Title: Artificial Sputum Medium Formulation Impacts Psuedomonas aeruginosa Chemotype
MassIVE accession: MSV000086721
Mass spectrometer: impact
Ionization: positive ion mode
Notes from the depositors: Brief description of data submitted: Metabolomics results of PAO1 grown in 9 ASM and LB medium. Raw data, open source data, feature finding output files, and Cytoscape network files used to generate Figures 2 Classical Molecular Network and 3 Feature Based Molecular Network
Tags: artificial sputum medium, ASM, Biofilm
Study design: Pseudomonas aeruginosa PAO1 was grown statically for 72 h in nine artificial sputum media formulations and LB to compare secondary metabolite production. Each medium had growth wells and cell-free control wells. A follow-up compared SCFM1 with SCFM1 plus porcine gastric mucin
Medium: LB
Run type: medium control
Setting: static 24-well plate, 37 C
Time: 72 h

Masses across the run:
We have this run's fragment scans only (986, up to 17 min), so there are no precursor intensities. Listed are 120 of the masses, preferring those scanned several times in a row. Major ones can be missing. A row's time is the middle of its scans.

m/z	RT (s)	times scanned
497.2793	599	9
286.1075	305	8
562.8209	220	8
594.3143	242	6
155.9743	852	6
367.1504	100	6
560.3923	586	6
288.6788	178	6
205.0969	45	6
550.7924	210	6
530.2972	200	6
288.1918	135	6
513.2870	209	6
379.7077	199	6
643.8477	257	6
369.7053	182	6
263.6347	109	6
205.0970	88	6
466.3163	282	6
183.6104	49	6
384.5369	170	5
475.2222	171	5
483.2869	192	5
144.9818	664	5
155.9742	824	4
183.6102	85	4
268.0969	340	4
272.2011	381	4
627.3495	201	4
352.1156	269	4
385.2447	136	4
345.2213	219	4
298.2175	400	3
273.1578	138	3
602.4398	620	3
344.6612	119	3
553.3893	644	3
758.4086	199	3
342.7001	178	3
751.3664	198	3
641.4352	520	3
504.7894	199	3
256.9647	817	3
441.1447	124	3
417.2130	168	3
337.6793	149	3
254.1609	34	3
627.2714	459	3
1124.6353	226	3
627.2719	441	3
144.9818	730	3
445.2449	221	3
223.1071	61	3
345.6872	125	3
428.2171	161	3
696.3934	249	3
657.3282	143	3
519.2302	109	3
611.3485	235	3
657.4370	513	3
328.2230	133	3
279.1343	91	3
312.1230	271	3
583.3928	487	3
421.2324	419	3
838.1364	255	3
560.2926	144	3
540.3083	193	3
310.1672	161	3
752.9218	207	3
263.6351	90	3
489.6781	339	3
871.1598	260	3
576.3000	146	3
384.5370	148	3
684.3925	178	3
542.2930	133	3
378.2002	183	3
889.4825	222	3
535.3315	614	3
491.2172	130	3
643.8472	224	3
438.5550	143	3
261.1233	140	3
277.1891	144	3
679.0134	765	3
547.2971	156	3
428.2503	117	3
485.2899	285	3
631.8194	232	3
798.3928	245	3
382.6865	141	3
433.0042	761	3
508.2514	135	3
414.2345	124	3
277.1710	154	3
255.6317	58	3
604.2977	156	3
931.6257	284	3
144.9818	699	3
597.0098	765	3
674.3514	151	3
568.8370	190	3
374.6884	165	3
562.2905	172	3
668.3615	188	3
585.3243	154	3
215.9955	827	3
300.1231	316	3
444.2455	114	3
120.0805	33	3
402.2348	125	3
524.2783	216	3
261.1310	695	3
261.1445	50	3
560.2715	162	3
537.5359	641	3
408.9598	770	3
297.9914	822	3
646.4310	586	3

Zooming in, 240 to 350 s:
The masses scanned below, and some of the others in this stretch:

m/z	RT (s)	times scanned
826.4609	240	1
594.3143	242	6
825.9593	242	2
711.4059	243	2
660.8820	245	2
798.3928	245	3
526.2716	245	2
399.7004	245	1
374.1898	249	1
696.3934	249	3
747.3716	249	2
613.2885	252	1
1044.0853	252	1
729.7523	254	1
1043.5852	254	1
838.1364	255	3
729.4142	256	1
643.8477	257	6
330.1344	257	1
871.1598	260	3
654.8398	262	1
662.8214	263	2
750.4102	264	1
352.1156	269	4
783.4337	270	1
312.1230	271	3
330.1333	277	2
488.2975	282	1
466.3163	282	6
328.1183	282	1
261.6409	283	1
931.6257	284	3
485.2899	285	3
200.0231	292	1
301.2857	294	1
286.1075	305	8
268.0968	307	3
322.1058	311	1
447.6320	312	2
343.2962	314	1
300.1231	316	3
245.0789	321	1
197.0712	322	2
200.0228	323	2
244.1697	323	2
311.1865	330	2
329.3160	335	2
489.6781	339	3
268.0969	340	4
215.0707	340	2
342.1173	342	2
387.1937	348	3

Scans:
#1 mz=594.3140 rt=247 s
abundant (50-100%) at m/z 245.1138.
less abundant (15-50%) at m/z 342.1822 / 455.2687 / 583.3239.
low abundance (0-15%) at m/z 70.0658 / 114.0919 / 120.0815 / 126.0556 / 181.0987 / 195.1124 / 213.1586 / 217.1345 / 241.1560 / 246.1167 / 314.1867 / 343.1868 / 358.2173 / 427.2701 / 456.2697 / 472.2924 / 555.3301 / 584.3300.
Small ions: 114.0919 C6H12NO+, 70.0658 C4H8N+. Formula: undetermined. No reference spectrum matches.

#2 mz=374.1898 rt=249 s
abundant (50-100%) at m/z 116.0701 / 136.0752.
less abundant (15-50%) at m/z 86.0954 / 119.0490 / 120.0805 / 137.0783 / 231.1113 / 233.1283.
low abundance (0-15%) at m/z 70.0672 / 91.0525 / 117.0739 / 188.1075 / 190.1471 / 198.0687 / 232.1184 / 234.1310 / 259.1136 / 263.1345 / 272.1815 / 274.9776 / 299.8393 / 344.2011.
Small ions: 120.0805 C8H10N+, 116.0701 C5H10NO2+. Commonly read as 120.0805 (phenylalanine immonium), though other structures fit. Formula: undetermined. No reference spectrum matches.

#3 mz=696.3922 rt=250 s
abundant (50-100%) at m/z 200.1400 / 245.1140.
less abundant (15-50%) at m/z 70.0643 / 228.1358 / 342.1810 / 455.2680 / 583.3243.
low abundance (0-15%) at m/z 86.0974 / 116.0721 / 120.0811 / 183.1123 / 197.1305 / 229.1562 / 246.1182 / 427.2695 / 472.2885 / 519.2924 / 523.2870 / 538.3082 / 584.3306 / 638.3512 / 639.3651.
Small ions: 120.0811 C8H10N+, 70.0643 C4H8N+. Commonly read as 70.0643 (proline immonium), though other structures fit. Formula: undetermined. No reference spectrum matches.

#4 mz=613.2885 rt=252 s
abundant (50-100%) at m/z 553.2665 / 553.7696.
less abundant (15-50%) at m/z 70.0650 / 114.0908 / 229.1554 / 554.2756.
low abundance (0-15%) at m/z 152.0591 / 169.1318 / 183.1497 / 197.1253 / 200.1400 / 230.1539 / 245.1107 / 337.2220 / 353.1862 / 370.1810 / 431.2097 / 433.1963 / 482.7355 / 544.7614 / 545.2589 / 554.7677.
Neutral losses: C2H4O2 to 553.2665. Small ions: 70.0650 C4H8N+. Commonly read as 70.0650 (proline immonium), though other structures fit. Formula: undetermined. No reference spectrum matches.

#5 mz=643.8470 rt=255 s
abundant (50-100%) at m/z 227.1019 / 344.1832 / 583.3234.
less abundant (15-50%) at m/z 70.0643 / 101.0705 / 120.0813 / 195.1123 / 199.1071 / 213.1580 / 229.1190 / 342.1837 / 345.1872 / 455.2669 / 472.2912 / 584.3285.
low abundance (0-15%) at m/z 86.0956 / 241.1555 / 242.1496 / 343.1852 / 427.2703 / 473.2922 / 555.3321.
Small ions: 120.0813 C8H10N+, 101.0705 C4H9N2O+, 86.0956 C5H12N+, 70.0643 C4H8N+. Commonly read as 120.0813 (phenylalanine immonium), 70.0643 (proline immonium), though other structures fit. Formula: undetermined. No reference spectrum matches.

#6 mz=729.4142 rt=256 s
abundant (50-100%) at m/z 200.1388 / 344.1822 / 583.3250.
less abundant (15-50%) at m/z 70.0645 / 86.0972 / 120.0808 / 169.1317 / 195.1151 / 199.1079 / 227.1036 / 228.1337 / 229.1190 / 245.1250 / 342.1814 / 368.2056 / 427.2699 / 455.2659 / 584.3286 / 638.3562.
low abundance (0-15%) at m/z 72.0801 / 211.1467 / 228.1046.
Small ions: 120.0808 C8H10N+, 72.0801 C4H10N+, 70.0645 C4H8N+. Commonly read as 120.0808 (phenylalanine immonium), 70.0645 (proline immonium), though other structures fit. Formula: undetermined. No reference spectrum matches.

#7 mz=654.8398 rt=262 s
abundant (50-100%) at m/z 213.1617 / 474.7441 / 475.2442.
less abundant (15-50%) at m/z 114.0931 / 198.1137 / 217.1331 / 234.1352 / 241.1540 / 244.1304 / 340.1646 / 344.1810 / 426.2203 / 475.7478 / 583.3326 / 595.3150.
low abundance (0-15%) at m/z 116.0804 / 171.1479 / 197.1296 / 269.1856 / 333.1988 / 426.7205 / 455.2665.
Formula: undetermined. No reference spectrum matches.

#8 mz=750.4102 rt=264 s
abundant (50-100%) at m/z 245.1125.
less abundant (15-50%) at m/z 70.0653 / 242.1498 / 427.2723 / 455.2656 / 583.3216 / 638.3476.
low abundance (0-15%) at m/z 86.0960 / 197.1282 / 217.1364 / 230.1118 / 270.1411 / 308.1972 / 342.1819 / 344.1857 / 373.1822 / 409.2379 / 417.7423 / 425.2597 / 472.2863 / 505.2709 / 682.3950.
Small ions: 86.0960 C5H12N+, 70.0653 C4H8N+. Commonly read as 70.0653 (proline immonium), though other structures fit. Formula: undetermined. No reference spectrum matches.

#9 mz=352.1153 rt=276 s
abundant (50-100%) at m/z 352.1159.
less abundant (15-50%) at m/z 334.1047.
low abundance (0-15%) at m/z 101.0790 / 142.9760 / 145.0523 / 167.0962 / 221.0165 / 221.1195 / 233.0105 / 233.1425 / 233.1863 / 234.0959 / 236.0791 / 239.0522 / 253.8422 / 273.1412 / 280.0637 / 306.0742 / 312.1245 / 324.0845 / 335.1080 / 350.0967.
Neutral losses: H2O to 334.1047, C2H4 to 324.0845, C2H6O to 306.0742. Ion formula C18H19NNaO5+; adduct and structure open. A better scan would help confirm this. Confidence 0.94.

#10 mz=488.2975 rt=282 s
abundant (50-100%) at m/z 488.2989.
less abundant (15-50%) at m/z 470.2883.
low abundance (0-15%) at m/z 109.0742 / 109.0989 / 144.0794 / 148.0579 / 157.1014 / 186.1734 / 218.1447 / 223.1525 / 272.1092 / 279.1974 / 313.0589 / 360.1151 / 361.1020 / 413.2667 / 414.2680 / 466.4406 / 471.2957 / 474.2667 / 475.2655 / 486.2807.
Neutral losses: H2O to 470.2883, C2H5NO2 to 413.2667. [M+Na]+ of C26H43NO6; a weak lead is glycocholic acid, CC(CCC(=O)NCC(=O)O)C1CCC2C3C(O)CC4CC(O)CCC4(C)C3CC(O)C12C or something close to it. Confidence 0.56. Class: Steroids and steroid derivatives.

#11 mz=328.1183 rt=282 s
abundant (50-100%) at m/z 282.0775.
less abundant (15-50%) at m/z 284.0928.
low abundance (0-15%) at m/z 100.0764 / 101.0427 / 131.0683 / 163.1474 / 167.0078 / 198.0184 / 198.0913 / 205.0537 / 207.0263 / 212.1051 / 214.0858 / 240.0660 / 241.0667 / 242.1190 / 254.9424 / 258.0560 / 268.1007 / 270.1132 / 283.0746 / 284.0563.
Neutral losses: C2H6O to 282.0775. Ion formula C18H18NO5+; adduct and structure open. A better scan would help confirm this.

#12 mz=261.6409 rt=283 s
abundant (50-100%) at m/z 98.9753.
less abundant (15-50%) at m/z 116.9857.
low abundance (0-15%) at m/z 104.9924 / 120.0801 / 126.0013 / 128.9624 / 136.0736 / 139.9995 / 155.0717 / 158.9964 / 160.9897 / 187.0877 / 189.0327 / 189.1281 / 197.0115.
Likely inorganic or metal-containing ion. Confidence 0.80.

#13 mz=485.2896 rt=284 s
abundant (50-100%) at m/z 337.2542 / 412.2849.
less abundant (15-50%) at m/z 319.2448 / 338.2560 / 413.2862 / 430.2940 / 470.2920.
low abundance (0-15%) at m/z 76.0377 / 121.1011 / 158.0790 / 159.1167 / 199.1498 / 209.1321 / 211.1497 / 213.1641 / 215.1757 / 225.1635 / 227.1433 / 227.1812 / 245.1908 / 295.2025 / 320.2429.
Small ions: 159.1167 C12H15+, 121.1011 C9H13+. Formula: undetermined. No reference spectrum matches.

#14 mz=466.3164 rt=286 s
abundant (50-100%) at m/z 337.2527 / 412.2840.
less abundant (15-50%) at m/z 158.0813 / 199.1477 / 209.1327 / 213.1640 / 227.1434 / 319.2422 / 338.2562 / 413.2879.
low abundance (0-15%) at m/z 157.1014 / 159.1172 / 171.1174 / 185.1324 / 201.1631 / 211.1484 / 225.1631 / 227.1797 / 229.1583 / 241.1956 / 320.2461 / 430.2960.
Comes out with scan 10, and the two masses fit one molecule, C26H43NO6, as [M+Na]+ there and [M+H]+ here. Putatively glycocholic acid (C26H43NO6, [M+H]+): CC(CCC(=O)NCC(=O)O)C1CCC2C3C(O)CC4CC(O)CCC4(C)C3CC(O)C12C. Class: Lipids and lipid-like molecules / Steroids and steroid derivatives.

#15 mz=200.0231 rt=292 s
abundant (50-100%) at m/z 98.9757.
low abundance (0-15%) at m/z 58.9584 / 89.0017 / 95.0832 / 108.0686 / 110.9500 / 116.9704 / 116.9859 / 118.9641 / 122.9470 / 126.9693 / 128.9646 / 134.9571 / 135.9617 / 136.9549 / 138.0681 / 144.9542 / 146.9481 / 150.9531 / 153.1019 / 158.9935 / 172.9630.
Likely inorganic or metal-containing ion. Confidence 0.65.

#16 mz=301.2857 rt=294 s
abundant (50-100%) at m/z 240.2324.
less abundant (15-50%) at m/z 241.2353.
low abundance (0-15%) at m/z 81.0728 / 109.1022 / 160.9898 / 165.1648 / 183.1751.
[M+H]+ of C17H36N2O2; a weak lead is lauramidopropyl dimethylamine oxide, CCCCCCCCCCCC(=O)NCCC[N+](C)(C)[O-] or something close to it. A better scan would help confirm this. Confidence 0.53.

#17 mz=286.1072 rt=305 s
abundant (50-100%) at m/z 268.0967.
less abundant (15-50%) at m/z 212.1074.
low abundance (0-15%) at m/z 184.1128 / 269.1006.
Neutral losses: H2O to 268.0967, C2H2O3 to 212.1074. [M+H]+ of C16H15NO4, probably Coumarin 343, O=C(O)c1cc2cc3c4c(c2oc1=O)CCCN4CCC3. Confidence 0.82.
Candidates for C16H15NO4 [M+H]+, with the chance of each:
- 82% Coumarin 343, O=C(O)c1cc2cc3c4c(c2oc1=O)CCCN4CCC3
- 18% none of these

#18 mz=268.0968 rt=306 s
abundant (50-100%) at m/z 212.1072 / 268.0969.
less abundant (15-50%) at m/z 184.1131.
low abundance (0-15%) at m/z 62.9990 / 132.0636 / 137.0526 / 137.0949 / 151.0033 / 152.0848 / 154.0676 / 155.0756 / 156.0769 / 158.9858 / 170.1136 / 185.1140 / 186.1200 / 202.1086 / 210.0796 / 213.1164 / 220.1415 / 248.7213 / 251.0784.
Comes out with scan 17, and together they fit one molecule, C16H15NO4, as [M+H]+ there and [M+H-H2O]+ here. So this ion is probably C16H14NO3+.

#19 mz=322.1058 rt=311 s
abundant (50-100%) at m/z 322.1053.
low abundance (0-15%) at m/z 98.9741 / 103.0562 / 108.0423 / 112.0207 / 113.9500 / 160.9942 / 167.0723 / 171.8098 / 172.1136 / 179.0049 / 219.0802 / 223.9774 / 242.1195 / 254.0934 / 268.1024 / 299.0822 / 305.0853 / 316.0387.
Tentative composition C17H17NNaO4+. This ion alone may not settle the call.

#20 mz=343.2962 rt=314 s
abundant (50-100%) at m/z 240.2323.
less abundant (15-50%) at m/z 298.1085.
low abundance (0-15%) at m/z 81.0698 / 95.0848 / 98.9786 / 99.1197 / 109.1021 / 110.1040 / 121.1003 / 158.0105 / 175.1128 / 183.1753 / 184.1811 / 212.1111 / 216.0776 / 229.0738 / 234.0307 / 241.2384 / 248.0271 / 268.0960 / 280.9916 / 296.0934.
Tentative composition C19H39N2O3+. Confidence 0.88.

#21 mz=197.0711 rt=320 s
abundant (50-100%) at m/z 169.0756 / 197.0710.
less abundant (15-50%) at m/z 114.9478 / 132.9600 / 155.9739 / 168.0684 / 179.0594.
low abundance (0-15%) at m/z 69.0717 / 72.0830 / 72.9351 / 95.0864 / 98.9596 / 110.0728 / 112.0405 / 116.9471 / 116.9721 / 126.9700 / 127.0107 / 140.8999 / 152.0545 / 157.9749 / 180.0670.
Neutral losses: H2O to 179.0594, CO to 169.0756. Ion C12H9N2O+, likely [M+H]+ of C12H8N2O; structure open.

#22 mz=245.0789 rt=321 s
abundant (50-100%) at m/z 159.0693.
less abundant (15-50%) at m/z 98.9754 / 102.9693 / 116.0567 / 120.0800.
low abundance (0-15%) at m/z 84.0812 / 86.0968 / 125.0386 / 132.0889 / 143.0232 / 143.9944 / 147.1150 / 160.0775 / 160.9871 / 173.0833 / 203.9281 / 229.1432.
Small ions: 86.0968 C5H12N+, 84.0812 C5H10N+. Formula: undetermined. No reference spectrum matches.

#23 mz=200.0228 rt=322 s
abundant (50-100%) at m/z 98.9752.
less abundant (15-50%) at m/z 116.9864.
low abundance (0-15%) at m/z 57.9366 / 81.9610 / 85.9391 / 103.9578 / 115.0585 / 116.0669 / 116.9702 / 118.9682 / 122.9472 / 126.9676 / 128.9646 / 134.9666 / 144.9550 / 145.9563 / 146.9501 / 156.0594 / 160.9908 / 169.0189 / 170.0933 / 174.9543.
Likely inorganic or metal-containing ion. Confidence 0.80.

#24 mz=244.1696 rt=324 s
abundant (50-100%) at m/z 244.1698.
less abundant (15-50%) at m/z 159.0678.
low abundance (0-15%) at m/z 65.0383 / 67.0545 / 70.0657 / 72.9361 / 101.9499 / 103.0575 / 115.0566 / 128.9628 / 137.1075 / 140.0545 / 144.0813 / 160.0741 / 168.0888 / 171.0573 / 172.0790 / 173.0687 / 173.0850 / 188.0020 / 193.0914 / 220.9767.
Ion C16H22NO+, likely [M+H]+ of C16H21NO; structure open. A better scan would help confirm this. Confidence 0.87.
Candidates for C16H21NO [M+H]+, with the chance of each:
- 15% 2-(5-methylhexyl)-1H-quinolin-4-one, CC(C)CCCCc1cc(=O)c2ccccc2[nH]1
- 9% HHQ, CCCCCCCc1cc(=O)c2ccccc2[nH]1
- 76% none of these

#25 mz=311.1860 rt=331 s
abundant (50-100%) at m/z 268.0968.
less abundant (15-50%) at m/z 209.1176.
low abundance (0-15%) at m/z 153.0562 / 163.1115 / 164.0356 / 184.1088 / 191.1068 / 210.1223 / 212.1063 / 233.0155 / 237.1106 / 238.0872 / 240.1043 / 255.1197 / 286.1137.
Tentative composition C17H27O5+. A better scan would help confirm this. Some main peaks are unassigned, so the spectrum may be mixed.

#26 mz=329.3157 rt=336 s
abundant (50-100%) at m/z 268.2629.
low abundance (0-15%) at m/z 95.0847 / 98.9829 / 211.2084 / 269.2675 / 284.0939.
[M+H]+ of C19H40N2O2; a weak lead is N,N-dimethyl-3-(tetradecanoylamino)propan-1-amine oxide, CCCCCCCCCCCCCC(=O)NCCC[N+](C)(C)[O-] or something close to it. Confidence 0.70.

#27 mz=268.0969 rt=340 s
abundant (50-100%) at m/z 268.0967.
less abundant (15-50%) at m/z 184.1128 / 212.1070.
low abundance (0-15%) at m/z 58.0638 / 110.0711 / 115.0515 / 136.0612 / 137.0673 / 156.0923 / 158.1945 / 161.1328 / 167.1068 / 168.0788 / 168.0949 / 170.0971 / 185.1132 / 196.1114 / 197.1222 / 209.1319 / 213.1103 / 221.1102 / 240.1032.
Neutral losses: CO to 240.1032. Tentative composition C16H14NO3+. A better scan would help confirm this. Confidence 0.89.

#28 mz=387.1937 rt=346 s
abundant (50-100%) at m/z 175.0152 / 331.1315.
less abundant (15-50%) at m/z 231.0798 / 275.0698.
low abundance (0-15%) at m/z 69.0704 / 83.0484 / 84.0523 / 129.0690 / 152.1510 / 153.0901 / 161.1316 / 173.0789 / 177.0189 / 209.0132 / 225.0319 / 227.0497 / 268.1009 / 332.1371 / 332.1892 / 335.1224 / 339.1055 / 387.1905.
Neutral losses: C4H8 to 331.1315. Tentative composition C19H32O6P+. Confidence 0.66.
Candidates for C19H31O6P [M+H]+, with the chance of each:
- 18% CC(C)(C)c1ccc(OP2(=O)OCC(CO)(CO)CO2)c(C(C)(C)C)c1 (in silico)
- 82% none of these

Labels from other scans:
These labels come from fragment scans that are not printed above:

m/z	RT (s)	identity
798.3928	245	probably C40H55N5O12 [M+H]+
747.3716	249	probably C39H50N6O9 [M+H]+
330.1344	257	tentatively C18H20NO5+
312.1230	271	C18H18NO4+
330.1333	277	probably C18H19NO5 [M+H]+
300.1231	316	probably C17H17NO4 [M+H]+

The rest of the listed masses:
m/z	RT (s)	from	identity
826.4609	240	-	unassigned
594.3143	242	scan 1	unassigned
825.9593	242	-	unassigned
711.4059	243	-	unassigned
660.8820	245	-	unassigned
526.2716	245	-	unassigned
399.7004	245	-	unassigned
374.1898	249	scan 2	unassigned
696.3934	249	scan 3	unassigned
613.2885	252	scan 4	unassigned
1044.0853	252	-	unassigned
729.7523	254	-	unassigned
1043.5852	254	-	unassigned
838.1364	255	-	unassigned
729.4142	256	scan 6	unassigned
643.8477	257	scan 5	unassigned
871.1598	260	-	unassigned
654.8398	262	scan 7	unassigned
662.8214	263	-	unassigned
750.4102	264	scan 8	unassigned
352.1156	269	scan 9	probably C18H19NNaO5+
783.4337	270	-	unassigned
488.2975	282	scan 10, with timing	probably [M+Na]+ of the molecule that gives 466.3163 (putatively glycocholic acid)
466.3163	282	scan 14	putatively glycocholic acid, C26H43NO6 [M+H]+
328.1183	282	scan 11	probably C18H18NO5+
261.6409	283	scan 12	probably an inorganic or metal-containing ion
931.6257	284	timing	probably [2M+H]+ of the molecule that gives 466.3163 (putatively glycocholic acid)
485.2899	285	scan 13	unassigned
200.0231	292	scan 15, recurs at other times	probably an inorganic or metal-containing ion (perhaps background, or a peak's tail)
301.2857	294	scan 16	tentatively lauramidopropyl dimethylamine oxide or an isomer, C17H36N2O2 [M+H]+, usually a lab contaminant
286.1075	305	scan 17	likely Coumarin 343, C16H15NO4 [M+H]+, usually a lab contaminant
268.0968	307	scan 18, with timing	probably [M+H-H2O]+ of the molecule that gives 286.1075 (likely Coumarin 343), usually a lab contaminant
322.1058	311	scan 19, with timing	probably [M+Na]+ of the molecule that gives 300.1231 (C17H17NO4)
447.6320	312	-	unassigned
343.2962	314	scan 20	tentatively C19H39N2O3+
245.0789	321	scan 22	unassigned
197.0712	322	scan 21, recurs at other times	probably C12H8N2O [M+H]+ (perhaps background, or a peak's tail)
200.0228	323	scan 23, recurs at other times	probably an inorganic or metal-containing ion (perhaps background, or a peak's tail)
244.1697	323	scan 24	probably C16H21NO [M+H]+
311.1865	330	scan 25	tentatively C17H27O5+ (the spectrum may be mixed)
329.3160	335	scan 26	tentatively N,N-dimethyl-3-(tetradecanoylamino)propan-1-amine oxide or an isomer, C19H40N2O2 [M+H]+, usually a lab contaminant
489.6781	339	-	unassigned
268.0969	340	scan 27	tentatively C16H14NO3+
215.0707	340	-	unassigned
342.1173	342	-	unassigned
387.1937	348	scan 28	tentatively C19H32O6P+

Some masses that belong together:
- At 282 s, 3 masses probably come from one molecule, putatively glycocholic acid (C26H43NO6): 466.3163 [M+H]+, 488.2975 [M+Na]+ and 931.6257 [2M+H]+.
- At 305 s, 2 masses probably come from one molecule, likely Coumarin 343 (C16H15NO4), usually a lab contaminant: 286.1075 [M+H]+ and 268.0968 [M+H-H2O]+.
- At 316 s, 2 masses probably come from one molecule, C17H17NO4: 300.1231 [M+H]+ and 322.1058 [M+Na]+.